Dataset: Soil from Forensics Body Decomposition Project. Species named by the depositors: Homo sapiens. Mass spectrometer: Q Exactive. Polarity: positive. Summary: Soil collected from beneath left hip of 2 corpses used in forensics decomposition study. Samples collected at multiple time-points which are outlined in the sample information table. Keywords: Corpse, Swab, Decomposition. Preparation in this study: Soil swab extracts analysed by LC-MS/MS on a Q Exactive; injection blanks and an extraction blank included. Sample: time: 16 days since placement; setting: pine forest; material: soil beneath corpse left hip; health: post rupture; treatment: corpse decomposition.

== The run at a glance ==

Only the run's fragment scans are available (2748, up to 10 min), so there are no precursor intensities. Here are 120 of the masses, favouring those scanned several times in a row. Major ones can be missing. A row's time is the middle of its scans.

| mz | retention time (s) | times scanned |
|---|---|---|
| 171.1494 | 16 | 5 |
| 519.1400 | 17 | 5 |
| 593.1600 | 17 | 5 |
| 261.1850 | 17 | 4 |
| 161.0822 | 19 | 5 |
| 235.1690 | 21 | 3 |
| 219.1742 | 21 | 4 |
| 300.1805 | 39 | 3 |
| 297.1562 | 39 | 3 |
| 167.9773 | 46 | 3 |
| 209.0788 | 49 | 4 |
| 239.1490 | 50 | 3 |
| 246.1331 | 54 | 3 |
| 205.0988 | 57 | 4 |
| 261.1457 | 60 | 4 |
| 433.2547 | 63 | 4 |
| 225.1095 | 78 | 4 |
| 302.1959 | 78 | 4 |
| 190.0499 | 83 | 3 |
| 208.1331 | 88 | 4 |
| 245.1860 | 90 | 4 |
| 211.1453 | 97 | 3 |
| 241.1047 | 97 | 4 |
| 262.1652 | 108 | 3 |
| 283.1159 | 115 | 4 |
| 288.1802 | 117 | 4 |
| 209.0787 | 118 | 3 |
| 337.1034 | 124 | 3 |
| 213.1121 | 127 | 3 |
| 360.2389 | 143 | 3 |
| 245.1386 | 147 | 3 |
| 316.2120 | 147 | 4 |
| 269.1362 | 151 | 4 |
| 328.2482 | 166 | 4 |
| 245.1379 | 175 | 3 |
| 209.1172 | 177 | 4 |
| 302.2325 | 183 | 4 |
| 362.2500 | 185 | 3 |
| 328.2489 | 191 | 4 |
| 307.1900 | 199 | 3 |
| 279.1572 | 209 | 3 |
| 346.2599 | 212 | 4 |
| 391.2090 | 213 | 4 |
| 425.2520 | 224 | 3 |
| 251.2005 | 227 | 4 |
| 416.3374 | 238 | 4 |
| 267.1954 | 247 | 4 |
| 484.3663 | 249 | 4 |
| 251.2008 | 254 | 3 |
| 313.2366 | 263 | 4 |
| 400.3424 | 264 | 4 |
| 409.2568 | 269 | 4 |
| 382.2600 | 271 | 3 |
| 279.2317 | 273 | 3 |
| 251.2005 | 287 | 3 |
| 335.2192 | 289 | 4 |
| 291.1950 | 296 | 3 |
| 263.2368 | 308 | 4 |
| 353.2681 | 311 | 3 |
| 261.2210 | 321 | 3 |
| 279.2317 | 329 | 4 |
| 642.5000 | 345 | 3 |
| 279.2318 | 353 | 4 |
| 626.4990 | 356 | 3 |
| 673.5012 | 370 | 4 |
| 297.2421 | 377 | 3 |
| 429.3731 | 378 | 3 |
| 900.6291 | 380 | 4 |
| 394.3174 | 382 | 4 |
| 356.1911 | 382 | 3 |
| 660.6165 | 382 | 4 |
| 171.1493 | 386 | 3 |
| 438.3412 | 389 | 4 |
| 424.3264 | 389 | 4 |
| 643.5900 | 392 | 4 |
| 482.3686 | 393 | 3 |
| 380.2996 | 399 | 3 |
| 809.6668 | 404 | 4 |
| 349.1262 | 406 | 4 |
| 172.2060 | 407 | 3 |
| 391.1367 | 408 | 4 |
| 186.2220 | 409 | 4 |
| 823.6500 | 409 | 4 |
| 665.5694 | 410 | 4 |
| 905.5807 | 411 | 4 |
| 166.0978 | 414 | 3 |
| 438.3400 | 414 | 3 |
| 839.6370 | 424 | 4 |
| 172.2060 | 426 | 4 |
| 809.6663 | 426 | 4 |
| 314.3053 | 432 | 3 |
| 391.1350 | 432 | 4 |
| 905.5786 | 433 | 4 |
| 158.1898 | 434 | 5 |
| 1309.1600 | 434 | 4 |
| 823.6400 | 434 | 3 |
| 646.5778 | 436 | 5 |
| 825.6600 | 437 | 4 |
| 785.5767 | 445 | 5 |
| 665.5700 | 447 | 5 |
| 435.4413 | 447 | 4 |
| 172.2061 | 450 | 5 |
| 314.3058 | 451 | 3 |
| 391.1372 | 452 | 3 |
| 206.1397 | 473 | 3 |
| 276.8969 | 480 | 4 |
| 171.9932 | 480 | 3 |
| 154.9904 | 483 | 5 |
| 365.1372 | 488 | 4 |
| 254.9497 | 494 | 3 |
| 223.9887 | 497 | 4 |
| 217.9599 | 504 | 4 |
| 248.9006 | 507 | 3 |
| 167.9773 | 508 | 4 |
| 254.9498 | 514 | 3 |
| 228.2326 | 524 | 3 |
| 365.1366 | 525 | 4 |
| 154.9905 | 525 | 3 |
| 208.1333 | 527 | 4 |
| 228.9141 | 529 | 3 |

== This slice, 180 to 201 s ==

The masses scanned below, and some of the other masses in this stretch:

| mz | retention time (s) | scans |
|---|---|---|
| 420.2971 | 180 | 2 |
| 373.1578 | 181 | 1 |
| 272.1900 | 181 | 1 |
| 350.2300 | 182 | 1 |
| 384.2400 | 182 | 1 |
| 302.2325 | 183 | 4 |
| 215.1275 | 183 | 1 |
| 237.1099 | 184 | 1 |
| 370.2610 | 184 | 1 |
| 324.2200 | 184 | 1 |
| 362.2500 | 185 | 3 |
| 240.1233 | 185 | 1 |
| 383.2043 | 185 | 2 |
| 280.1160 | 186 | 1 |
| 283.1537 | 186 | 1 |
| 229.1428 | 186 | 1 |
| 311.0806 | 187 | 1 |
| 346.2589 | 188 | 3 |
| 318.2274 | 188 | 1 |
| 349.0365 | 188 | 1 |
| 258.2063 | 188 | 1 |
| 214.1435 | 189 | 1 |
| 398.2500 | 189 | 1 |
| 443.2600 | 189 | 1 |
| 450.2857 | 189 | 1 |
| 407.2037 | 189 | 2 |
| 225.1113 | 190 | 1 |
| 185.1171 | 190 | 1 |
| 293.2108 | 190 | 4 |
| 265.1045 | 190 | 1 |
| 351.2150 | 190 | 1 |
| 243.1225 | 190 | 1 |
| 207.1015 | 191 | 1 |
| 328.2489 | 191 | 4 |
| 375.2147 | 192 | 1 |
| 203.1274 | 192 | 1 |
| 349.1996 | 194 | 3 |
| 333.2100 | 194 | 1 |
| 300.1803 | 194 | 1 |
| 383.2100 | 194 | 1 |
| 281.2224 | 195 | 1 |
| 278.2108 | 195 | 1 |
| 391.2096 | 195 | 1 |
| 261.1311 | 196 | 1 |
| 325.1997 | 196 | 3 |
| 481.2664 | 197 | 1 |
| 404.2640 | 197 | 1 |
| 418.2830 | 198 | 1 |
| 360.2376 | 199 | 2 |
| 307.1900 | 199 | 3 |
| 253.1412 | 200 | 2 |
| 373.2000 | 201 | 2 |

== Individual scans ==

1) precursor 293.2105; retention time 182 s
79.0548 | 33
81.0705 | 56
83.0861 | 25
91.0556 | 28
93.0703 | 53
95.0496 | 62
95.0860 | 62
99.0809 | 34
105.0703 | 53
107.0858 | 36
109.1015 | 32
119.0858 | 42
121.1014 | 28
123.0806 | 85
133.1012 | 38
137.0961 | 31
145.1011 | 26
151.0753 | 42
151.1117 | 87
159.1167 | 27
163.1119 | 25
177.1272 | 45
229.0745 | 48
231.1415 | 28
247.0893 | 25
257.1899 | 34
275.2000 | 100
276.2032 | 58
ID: Level 3: C18H28O3 | [M+H]+ | 8-[3-oxo-2-[(E)-pent-2-enyl]cyclopenten-1-yl]octanoic acid or isomer | CCC=CCC1=C(CCCCCCCC(=O)O)CCC1=O.
Annotated peaks: 79.0548 = C6H7+; 81.0705 = C6H9+; 93.0703 = C7H9+; 95.0496 = C6H7O+; 95.0860 = C7H11+; 105.0703 = C8H9+; 107.0858 = C8H11+; 109.1015 = C8H13+; 119.0858 = C9H11+; 123.0806 = C8H11O+; 137.0961 = C9H13O+; 145.1011 = C11H13+; 159.1167 = C12H15+; 163.1119 = C11H15O+; 177.1272 = C12H17O+; 257.1899 = C18H25O+ (loss of 2 H2O); 275.2000 = C18H27O2+ (loss of H2O)

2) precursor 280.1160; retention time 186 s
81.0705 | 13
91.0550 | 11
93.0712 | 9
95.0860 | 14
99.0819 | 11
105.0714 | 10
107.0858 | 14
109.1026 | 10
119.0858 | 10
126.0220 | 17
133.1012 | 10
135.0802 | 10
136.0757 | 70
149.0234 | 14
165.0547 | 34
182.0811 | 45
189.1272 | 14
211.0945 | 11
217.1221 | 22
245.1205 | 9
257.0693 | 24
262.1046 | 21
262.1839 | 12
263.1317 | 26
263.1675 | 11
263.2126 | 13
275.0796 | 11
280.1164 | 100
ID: Fragments with one fitting formula: 136.0757 C8H10NO+, 135.0802 C9H11O+, 119.0858 C9H11+, 107.0858 C8H11+, 95.0860 C7H11+, 81.0705 C6H9+.

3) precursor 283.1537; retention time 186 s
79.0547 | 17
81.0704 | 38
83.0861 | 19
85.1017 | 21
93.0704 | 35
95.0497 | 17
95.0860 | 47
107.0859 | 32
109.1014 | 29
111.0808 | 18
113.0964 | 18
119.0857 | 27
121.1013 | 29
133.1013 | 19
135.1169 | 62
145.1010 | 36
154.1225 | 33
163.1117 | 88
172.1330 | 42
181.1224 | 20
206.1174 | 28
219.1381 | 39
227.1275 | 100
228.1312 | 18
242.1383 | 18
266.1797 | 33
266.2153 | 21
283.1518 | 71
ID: Mass differences fit CH2O2 + H2O to 219.1381. Fragments with one fitting formula: 163.1117 C11H15O+, 154.1225 C9H16NO+, 145.1010 C11H13+, 119.0857 C9H11+, 113.0964 C7H13O+, 111.0808 C7H11O+, 109.1014 C8H13+, 107.0859 C8H11+, 95.0860 C7H11+, 95.0497 C6H7O+, 93.0704 C7H9+, 85.1017 C6H13+, 83.0861 C6H11+, 81.0704 C6H9+, 79.0547 C6H7+.

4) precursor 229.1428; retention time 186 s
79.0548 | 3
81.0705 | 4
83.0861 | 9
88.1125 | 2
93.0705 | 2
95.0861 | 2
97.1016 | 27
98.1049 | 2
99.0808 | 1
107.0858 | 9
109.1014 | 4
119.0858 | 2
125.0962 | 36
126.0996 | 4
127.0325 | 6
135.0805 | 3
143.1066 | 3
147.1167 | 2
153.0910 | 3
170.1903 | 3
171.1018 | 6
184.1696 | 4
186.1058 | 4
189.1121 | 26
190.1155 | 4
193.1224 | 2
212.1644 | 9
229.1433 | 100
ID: Ion C12H21O4+, likely [M+H]+ of C12H20O4; structure open.
Annotated peaks: 79.0548 = C6H7+; 81.0705 = C6H9+; 83.0861 = C6H11+; 93.0705 = C7H9+; 95.0861 = C7H11+; 97.1016 = C7H13+; 107.0858 = C8H11+; 109.1014 = C8H13+; 119.0858 = C9H11+; 125.0962 = C8H13O+; 135.0805 = C9H11O+; 143.1066 = C8H15O2+ (loss of C4H6O2); 147.1167 = C11H15+; 153.0910 = C9H13O2+ (loss of C3H8O2); 171.1018 = C9H15O3+ (loss of C3H6O); 189.1121 = C9H17O4+ (loss of C3H4); 193.1224 = C12H17O2+ (loss of 2 H2O); 229.1433 = precursor
Ranked candidates for C12H20O4 [M+H]+: 1,5-dioxacyclotetradecane-6,14-dione, O=C1CCCCCCCC(=O)OCCCO1: 0.29; 2-methyl-1,4-dioxacyclotridecane-5,13-dione, CC1COC(=O)CCCCCCCC(=O)O1: 0.13; not listed: 0.58

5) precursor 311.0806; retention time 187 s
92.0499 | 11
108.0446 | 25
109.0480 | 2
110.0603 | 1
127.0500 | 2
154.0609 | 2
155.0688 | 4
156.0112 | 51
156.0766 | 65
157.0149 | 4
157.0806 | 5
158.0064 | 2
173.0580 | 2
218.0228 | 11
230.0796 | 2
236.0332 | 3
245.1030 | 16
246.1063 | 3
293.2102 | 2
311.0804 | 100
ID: [M+H]+ of Sulfadimethoxine (C12H14N4O4S); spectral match. COc1cc(NS(=O)(=O)c2ccc(N)cc2)nc(OC)n1 Alternative with the same formula: Sulfadoxine (COc1ncnc(NS(=O)(=O)c2ccc(N)cc2)c1OC). Compound class: Benzenoids / Benzene and substituted derivatives.
Annotated peaks: 92.0499 = C6H6N+; 108.0446 = C6H6NO+; 110.0603 = C6H8NO+; 127.0500 = C5H7N2O2+; 154.0609 = C6H8N3O2+; 156.0112 = C6H6NO2S+; 156.0766 = C6H10N3O2+; 218.0228 = C6H8N3O4S+ (loss of C6H7N); 245.1030 = C12H13N4O2+ (loss of H2O2S); 311.0804 = precursor

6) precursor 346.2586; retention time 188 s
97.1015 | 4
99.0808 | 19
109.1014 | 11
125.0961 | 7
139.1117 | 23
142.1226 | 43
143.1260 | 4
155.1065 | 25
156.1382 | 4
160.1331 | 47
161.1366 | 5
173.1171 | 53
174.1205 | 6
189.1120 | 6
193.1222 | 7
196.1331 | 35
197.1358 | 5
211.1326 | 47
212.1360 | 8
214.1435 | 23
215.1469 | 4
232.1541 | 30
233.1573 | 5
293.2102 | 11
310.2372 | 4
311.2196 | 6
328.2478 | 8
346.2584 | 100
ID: Ion C18H36NO5+, likely [M+H]+ of C18H35NO5; structure open.
Annotated peaks: 97.1015 = C7H13+; 99.0808 = C6H11O+; 109.1014 = C8H13+; 125.0961 = C8H13O+; 139.1117 = C9H15O+; 142.1226 = C8H16NO+; 155.1065 = C9H15O2+; 156.1382 = C9H18NO+; 160.1331 = C8H18NO2+; 173.1171 = C9H17O3+; 189.1120 = C9H17O4+; 214.1435 = C11H20NO3+; 232.1541 = C11H22NO4+; 310.2372 = C18H32NO3+ (loss of 2 H2O); 328.2478 = C18H34NO4+ (loss of H2O); 346.2584 = precursor

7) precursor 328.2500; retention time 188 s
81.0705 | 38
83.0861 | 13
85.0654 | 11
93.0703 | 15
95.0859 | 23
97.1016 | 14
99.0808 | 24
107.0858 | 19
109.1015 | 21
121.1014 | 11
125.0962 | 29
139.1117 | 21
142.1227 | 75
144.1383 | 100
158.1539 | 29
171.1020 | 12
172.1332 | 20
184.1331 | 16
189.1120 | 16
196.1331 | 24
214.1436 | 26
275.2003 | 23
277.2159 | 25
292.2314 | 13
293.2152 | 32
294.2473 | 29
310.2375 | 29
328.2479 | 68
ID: Comes out with scan 6, and together they fit one molecule, C18H35NO5, as [M+H]+ there and [M+H-H2O]+ here. The ion is then C18H34NO4+.
Annotated peaks: 81.0705 = C6H9+; 83.0861 = C6H11+; 85.0654 = C5H9O+; 93.0703 = C7H9+; 95.0859 = C7H11+; 97.1016 = C7H13+; 99.0808 = C6H11O+; 107.0858 = C8H11+; 109.1015 = C8H13+; 125.0962 = C8H13O+; 139.1117 = C9H15O+; 142.1227 = C8H16NO+; 144.1383 = C8H18NO+; 158.1539 = C9H20NO+; 171.1020 = C9H15O3+; 172.1332 = C9H18NO2+; 184.1331 = C10H18NO2+; 189.1120 = C9H17O4+; 196.1331 = C11H18NO2+; 214.1436 = C11H20NO3+; 275.2003 = C18H27O2+ (loss of 2 H2O + NH3); 310.2375 = C18H32NO3+ (loss of H2O); 328.2479 = precursor

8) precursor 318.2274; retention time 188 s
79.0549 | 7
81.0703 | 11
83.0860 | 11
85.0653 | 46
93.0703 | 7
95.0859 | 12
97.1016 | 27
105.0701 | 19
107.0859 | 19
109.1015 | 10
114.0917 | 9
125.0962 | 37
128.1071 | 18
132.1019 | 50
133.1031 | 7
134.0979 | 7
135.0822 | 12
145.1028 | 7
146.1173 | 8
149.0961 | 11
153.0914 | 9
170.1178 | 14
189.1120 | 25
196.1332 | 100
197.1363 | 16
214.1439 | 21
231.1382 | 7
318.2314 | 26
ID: Tentative formulas, best first: C16H32NO5+, score 0.54. Under C16H32NO5+: fragment formulas: 214.1439 C11H20NO3+, 189.1120 C9H17O4+, 170.1178 C9H16NO2+, 153.0914 C9H13O2+, 149.0961 C10H13O+, 146.1173 C7H16NO2+, 132.1019 C6H14NO2+, 128.1071 C7H14NO+, 125.0962 C8H13O+, 114.0917 C6H12NO+, 109.1015 C8H13+, 107.0859 C8H11+, 105.0701 C8H9+, 97.1016 C7H13+, 95.0859 C7H11+, 93.0703 C7H9+, 85.0653 C5H9O+, 83.0860 C6H11+, 81.0703 C6H9+, 79.0549 C6H7+.

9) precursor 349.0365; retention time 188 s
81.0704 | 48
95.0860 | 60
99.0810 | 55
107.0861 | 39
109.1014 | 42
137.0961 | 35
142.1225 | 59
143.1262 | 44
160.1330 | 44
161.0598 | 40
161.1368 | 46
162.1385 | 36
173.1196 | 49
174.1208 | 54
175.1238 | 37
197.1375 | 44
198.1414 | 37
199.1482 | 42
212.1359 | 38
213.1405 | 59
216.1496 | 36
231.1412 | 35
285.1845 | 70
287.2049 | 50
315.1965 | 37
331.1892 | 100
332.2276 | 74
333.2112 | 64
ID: Elutes with scan 5, and the two masses fit one molecule, C12H14N4O4S, as [M+H]+ there and [M+K]+ here. So this ion is probably C12H14KN4O4S+.

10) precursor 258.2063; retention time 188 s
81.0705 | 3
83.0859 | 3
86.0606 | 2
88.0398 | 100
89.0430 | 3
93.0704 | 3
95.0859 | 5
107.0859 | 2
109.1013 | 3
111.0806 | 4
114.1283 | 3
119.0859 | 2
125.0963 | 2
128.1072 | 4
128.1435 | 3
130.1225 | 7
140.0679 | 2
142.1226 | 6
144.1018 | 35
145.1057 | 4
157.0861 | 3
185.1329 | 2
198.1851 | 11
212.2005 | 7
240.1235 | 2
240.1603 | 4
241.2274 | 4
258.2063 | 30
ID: Ion C14H28NO3+, likely [M+H]+ of C14H27NO3; structure open. Likely class: Carboxylic acids and derivatives.
Annotated peaks: 88.0398 = C3H6NO2+; 95.0859 = C7H11+; 130.1225 = C7H16NO+; 142.1226 = C8H16NO+; 144.1018 = C7H14NO2+; 198.1851 = C12H24NO+ (loss of C2H4O2); 212.2005 = C13H26NO+ (loss of CH2O2); 258.2063 = precursor

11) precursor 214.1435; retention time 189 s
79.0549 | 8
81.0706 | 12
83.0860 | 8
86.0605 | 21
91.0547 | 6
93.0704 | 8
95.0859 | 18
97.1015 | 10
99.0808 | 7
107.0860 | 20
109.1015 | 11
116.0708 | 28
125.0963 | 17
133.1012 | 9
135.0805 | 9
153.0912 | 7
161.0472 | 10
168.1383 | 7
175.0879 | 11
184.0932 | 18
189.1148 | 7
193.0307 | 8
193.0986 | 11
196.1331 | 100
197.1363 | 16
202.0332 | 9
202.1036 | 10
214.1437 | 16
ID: Composition C11H20NO3+; not identified further.
Annotated peaks: 79.0549 = C6H7+; 81.0706 = C6H9+; 83.0860 = C6H11+; 86.0605 = C4H8NO+; 91.0547 = C7H7+; 93.0704 = C7H9+; 95.0859 = C7H11+; 97.1015 = C7H13+; 99.0808 = C6H11O+; 107.0860 = C8H11+; 109.1015 = C8H13+; 116.0708 = C5H10NO2+ (loss of C6H10O); 125.0963 = C8H13O+ (loss of C3H7NO2); 135.0805 = C9H11O+; 153.0912 = C9H13O2+ (loss of C2H7NO); 168.1383 = C10H18NO+ (loss of CH2O2); 196.1331 = C11H18NO2+ (loss of H2O); 214.1437 = precursor

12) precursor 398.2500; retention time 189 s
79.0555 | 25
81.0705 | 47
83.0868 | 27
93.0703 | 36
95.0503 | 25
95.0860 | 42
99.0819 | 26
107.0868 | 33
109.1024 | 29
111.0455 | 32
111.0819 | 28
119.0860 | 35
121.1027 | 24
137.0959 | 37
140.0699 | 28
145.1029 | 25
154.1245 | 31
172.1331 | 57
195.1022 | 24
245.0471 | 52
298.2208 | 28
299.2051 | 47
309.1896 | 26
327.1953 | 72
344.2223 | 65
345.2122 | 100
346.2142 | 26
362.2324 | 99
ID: Fragments with one fitting formula: 172.1331 C9H18NO2+, 137.0959 C9H13O+, 119.0860 C9H11+, 95.0860 C7H11+, 93.0703 C7H9+, 81.0705 C6H9+.

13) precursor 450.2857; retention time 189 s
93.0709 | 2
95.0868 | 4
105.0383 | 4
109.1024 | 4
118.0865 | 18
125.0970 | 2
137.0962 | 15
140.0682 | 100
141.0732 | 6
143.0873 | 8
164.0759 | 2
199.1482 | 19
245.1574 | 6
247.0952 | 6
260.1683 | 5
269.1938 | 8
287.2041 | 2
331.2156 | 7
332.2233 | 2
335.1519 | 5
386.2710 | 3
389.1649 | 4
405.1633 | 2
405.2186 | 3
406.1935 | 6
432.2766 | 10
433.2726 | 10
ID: Mass differences fit H2O to 432.2766. Fragments with one fitting formula: 137.0962 C9H13O+, 118.0865 C5H12NO2+.

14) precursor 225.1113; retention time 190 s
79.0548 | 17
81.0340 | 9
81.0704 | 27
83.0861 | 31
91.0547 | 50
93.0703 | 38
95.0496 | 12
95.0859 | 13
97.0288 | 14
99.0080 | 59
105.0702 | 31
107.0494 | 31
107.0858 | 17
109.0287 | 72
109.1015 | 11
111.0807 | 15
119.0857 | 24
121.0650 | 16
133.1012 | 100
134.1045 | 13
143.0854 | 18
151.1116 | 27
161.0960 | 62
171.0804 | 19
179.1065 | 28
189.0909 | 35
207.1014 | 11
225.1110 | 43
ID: Composition C12H17O4+; not identified further.
Annotated peaks: 79.0548 = C6H7+; 81.0340 = C5H5O+; 81.0704 = C6H9+; 83.0861 = C6H11+; 91.0547 = C7H7+; 93.0703 = C7H9+; 95.0496 = C6H7O+; 95.0859 = C7H11+; 97.0288 = C5H5O2+; 99.0080 = C4H3O3+; 105.0702 = C8H9+; 107.0494 = C7H7O+; 107.0858 = C8H11+; 109.0287 = C6H5O2+; 109.1015 = C8H13+; 111.0807 = C7H11O+; 119.0857 = C9H11+; 121.0650 = C8H9O+; 143.0854 = C11H11+; 151.1116 = C10H15O+ (loss of C2H2O3); 161.0960 = C11H13O+ (loss of CH2O2 + H2O); 171.0804 = C12H11O+ (loss of 3 H2O); 179.1065 = C11H15O2+ (loss of CH2O2); 189.0909 = C12H13O2+ (loss of 2 H2O); 207.1014 = C12H15O3+ (loss of H2O); 225.1110 = precursor

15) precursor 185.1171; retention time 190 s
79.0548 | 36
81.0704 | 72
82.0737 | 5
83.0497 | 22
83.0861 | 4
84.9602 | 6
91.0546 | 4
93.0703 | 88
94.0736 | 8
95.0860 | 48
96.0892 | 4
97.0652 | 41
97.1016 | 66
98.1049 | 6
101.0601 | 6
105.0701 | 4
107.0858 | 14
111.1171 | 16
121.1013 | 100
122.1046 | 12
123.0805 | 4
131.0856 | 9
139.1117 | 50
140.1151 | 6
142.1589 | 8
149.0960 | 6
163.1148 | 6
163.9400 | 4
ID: Ion C10H17O3+, likely [M+H]+ of C10H16O3; structure open.
Annotated peaks: 79.0548 = C6H7+; 81.0704 = C6H9+; 83.0497 = C5H7O+; 91.0546 = C7H7+; 93.0703 = C7H9+ (loss of C3H8O3); 95.0860 = C7H11+ (loss of C3H6O3); 97.0652 = C6H9O+ (loss of C4H8O2); 97.1016 = C7H13+ (loss of C3H4O3); 101.0601 = C5H9O2+ (loss of C5H8O); 105.0701 = C8H9+; 107.0858 = C8H11+ (loss of C2H6O3); 111.1171 = C8H15+ (loss of C2H2O3); 131.0856 = C10H11+ (loss of 3 H2O); 139.1117 = C9H15O+ (loss of CH2O2); 149.0960 = C10H13O+ (loss of 2 H2O)

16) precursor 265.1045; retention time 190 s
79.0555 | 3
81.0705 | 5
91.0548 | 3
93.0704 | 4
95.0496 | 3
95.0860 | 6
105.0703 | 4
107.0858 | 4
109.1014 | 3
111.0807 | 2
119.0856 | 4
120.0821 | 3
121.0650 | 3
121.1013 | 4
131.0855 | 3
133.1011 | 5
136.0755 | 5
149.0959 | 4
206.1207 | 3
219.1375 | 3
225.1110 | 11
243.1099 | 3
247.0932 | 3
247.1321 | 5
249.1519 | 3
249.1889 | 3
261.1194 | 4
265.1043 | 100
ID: Fragments with one fitting formula: 149.0959 C10H13O+, 136.0755 C8H10NO+, 121.0650 C8H9O+, 119.0856 C9H11+, 111.0807 C7H11O+, 109.1014 C8H13+, 107.0858 C8H11+, 105.0703 C8H9+, 95.0860 C7H11+, 95.0496 C6H7O+, 93.0704 C7H9+, 91.0548 C7H7+, 81.0705 C6H9+.

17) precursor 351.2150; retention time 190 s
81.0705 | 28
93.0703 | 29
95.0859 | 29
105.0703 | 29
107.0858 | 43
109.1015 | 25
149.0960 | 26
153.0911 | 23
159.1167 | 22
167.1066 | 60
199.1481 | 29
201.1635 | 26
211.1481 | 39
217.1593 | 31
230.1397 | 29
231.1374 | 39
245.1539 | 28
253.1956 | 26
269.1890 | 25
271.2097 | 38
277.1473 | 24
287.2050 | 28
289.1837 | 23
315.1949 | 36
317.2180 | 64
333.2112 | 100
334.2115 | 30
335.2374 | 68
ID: Mass differences fit 2 H2O to 315.1949. Fragments with one fitting formula: 159.1167 C12H15+, 149.0960 C10H13O+, 109.1015 C8H13+, 107.0858 C8H11+, 105.0703 C8H9+, 95.0859 C7H11+, 93.0703 C7H9+, 81.0705 C6H9+.

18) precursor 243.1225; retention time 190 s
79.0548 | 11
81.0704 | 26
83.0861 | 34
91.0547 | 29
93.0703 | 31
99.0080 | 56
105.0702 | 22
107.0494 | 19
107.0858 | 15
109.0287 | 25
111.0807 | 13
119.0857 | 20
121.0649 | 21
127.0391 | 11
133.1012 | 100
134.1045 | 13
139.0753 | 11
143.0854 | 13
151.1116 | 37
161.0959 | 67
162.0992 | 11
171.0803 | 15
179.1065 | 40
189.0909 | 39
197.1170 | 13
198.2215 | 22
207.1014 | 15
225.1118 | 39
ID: Tentatively the lipid FA 12:3;O3 (C12H18O5, [M+H]+).
Annotated peaks: 79.0548 = C6H7+; 81.0704 = C6H9+; 83.0861 = C6H11+; 91.0547 = C7H7+; 93.0703 = C7H9+; 99.0080 = C4H3O3+; 105.0702 = C8H9+; 107.0494 = C7H7O+; 107.0858 = C8H11+; 109.0287 = C6H5O2+; 111.0807 = C7H11O+; 119.0857 = C9H11+; 121.0649 = C8H9O+; 127.0391 = C6H7O3+; 139.0753 = C8H11O2+; 143.0854 = C11H11+; 151.1116 = C10H15O+ (loss of C2H4O4); 161.0959 = C11H13O+; 171.0803 = C12H11O+; 179.1065 = C11H15O2+ (loss of CH2O2 + H2O); 189.0909 = C12H13O2+ (loss of 3 H2O); 197.1170 = C11H17O3+ (loss of CH2O2); 207.1014 = C12H15O3+ (loss of 2 H2O); 225.1118 = C12H17O4+ (loss of H2O)

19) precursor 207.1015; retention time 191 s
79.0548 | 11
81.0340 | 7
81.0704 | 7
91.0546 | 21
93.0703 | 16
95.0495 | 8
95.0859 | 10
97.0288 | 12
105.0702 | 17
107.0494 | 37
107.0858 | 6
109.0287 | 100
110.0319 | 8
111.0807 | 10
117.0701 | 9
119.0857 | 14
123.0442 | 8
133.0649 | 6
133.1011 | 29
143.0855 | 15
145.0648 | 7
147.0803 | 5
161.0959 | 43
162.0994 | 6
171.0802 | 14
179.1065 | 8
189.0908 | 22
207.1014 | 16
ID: Elutes with scan 18, and the two masses fit one molecule, C12H18O5, as [M+H]+ there and [M+H-2H2O]+ here. So this ion is probably C12H15O3+.
Annotated peaks: 79.0548 = C6H7+; 81.0340 = C5H5O+; 81.0704 = C6H9+; 91.0546 = C7H7+; 93.0703 = C7H9+; 95.0495 = C6H7O+; 95.0859 = C7H11+; 97.0288 = C5H5O2+; 105.0702 = C8H9+; 107.0494 = C7H7O+; 107.0858 = C8H11+; 109.0287 = C6H5O2+ (loss of C6H10O); 111.0807 = C7H11O+ (loss of C5H4O2); 117.0701 = C9H9+ (loss of C3H6O3); 119.0857 = C9H11+ (loss of C3H4O3); 123.0442 = C7H7O2+ (loss of C5H8O); 133.0649 = C9H9O+ (loss of C3H6O2); 143.0855 = C11H11+ (loss of CH2O2 + H2O); 145.0648 = C10H9O+ (loss of C2H6O2); 147.0803 = C10H11O+ (loss of C2H4O2); 161.0959 = C11H13O+ (loss of CH2O2); 171.0802 = C12H11O+ (loss of 2 H2O); 179.1065 = C11H15O2+ (loss of CO); 189.0908 = C12H13O2+ (loss of H2O); 207.1014 = precursor

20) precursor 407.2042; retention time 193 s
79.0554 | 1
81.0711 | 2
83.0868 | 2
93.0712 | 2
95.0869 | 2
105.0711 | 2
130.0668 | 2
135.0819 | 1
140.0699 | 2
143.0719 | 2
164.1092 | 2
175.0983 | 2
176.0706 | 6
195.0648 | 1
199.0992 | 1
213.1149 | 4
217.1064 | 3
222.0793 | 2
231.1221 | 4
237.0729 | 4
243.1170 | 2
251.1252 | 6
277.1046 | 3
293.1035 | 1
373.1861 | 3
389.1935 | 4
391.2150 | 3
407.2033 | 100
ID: Ion formula probably C20H32NaO7+.

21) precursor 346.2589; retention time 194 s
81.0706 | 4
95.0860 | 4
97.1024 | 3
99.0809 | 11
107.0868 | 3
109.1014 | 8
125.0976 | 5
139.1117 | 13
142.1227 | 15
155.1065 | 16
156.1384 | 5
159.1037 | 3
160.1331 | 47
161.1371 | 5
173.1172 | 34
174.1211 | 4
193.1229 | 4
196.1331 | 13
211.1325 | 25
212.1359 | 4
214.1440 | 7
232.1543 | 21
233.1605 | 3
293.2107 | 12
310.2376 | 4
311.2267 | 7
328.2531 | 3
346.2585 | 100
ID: Ion C18H36NO5+, likely [M+H]+ of C18H35NO5; structure open.
Annotated peaks: 81.0706 = C6H9+; 95.0860 = C7H11+; 99.0809 = C6H11O+; 109.1014 = C8H13+; 139.1117 = C9H15O+; 142.1227 = C8H16NO+; 155.1065 = C9H15O2+; 156.1384 = C9H18NO+; 160.1331 = C8H18NO2+; 173.1172 = C9H17O3+; 214.1440 = C11H20NO3+; 232.1543 = C11H22NO4+; 293.2107 = C18H29O3+ (loss of 2 H2O + NH3); 310.2376 = C18H32NO3+ (loss of 2 H2O); 346.2585 = precursor

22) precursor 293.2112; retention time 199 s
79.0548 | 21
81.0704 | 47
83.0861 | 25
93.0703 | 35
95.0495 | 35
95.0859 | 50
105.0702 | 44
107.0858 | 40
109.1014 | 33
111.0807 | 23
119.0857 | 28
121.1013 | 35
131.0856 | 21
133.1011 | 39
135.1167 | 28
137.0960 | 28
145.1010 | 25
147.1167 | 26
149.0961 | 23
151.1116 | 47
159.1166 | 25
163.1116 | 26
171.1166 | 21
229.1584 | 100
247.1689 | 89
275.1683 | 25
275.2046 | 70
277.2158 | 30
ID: Mass differences fit C2H6O to 247.1689. Fragments with one fitting formula: 163.1116 C11H15O+, 159.1166 C12H15+, 151.1116 C10H15O+, 149.0961 C10H13O+, 147.1167 C11H15+, 145.1010 C11H13+, 137.0960 C9H13O+, 131.0856 C10H11+, 119.0857 C9H11+, 111.0807 C7H11O+, 109.1014 C8H13+, 107.0858 C8H11+, 105.0702 C8H9+, 95.0859 C7H11+, 95.0495 C6H7O+, 93.0703 C7H9+, 83.0861 C6H11+, 81.0704 C6H9+, 79.0548 C6H7+.

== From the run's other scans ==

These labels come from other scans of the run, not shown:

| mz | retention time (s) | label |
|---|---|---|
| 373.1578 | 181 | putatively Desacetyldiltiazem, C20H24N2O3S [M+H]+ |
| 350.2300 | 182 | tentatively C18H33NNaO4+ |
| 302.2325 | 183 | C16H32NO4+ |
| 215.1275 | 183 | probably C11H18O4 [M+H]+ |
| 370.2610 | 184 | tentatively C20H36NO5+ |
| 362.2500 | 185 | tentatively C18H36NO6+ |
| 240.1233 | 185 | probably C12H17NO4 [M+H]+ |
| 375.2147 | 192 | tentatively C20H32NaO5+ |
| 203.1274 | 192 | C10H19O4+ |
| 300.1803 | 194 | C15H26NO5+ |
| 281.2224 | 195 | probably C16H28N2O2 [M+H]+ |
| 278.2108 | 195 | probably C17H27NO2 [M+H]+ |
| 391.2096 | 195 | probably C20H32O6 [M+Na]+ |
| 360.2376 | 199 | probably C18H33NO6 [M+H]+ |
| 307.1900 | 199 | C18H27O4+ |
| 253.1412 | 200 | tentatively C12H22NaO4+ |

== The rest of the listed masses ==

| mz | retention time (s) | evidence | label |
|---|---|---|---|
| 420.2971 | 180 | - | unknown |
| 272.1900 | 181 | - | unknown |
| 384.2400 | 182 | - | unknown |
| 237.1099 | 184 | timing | probably [M+Na]+ of the molecule that gives 215.1275 (C11H18O4) |
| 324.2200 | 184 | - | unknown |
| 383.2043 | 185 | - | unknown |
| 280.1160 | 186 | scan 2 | unknown |
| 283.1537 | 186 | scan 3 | unknown |
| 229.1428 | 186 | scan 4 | probably C12H20O4 [M+H]+ |
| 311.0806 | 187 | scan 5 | putatively Sulfadimethoxine or an isomer, C12H14N4O4S [M+H]+, often an added standard |
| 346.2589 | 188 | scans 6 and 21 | probably C18H35NO5 [M+H]+ |
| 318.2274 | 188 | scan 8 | unknown |
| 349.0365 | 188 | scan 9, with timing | probably [M+K]+ of the molecule that gives 311.0806 (putatively Sulfadimethoxine or an isomer), often an added standard |
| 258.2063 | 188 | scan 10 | probably C14H27NO3 [M+H]+ |
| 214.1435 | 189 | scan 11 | C11H20NO3+ |
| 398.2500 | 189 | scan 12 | unknown |
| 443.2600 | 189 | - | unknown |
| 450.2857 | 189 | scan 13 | unknown |
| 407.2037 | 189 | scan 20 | tentatively C20H32NaO7+ |
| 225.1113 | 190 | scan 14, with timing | probably [M+H-H2O]+ of the molecule that gives 243.1225 (tentatively FA 12:3;O3) |
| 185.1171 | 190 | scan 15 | probably C10H16O3 [M+H]+ |
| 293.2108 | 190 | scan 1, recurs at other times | tentatively 8-[3-oxo-2-[(E)-pent-2-enyl]cyclopenten-1-yl]octanoic acid or an isomer, C18H28O3 [M+H]+ (perhaps background, or a peak's tail) |
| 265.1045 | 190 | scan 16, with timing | probably [M+Na]+ of the molecule that gives 243.1225 (tentatively FA 12:3;O3) |
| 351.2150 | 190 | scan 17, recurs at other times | unknown (perhaps background, or a peak's tail) |
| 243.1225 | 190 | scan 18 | tentatively FA 12:3;O3, C12H18O5 [M+H]+ |
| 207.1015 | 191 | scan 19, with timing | probably [M+H-2H2O]+ of the molecule that gives 243.1225 (tentatively FA 12:3;O3) |
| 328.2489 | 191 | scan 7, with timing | probably [M+H-H2O]+ of the molecule that gives 346.2589 (C18H35NO5) |
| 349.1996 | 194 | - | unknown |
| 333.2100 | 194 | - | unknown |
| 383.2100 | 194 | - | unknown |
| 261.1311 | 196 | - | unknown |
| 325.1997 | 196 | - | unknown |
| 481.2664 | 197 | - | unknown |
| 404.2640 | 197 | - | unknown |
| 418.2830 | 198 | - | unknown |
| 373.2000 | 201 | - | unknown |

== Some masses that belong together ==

- At 183 s, 2 masses probably come from one molecule, C11H18O4: 215.1275 [M+H]+ and 237.1099 [M+Na]+.
- At 187 s, 2 masses probably come from one molecule, putatively Sulfadimethoxine or an isomer (C12H14N4O4S), often an added standard: 311.0806 [M+H]+ and 349.0365 [M+K]+.
- At 188 s, 2 masses probably come from one molecule, C18H35NO5: 346.2589 [M+H]+ and 328.2489 [M+H-H2O]+.
- At 190 s, 4 masses probably come from one molecule, tentatively FA 12:3;O3 (C12H18O5): 243.1225 [M+H]+, 265.1045 [M+Na]+, 225.1113 [M+H-H2O]+ and 207.1015 [M+H-2H2O]+.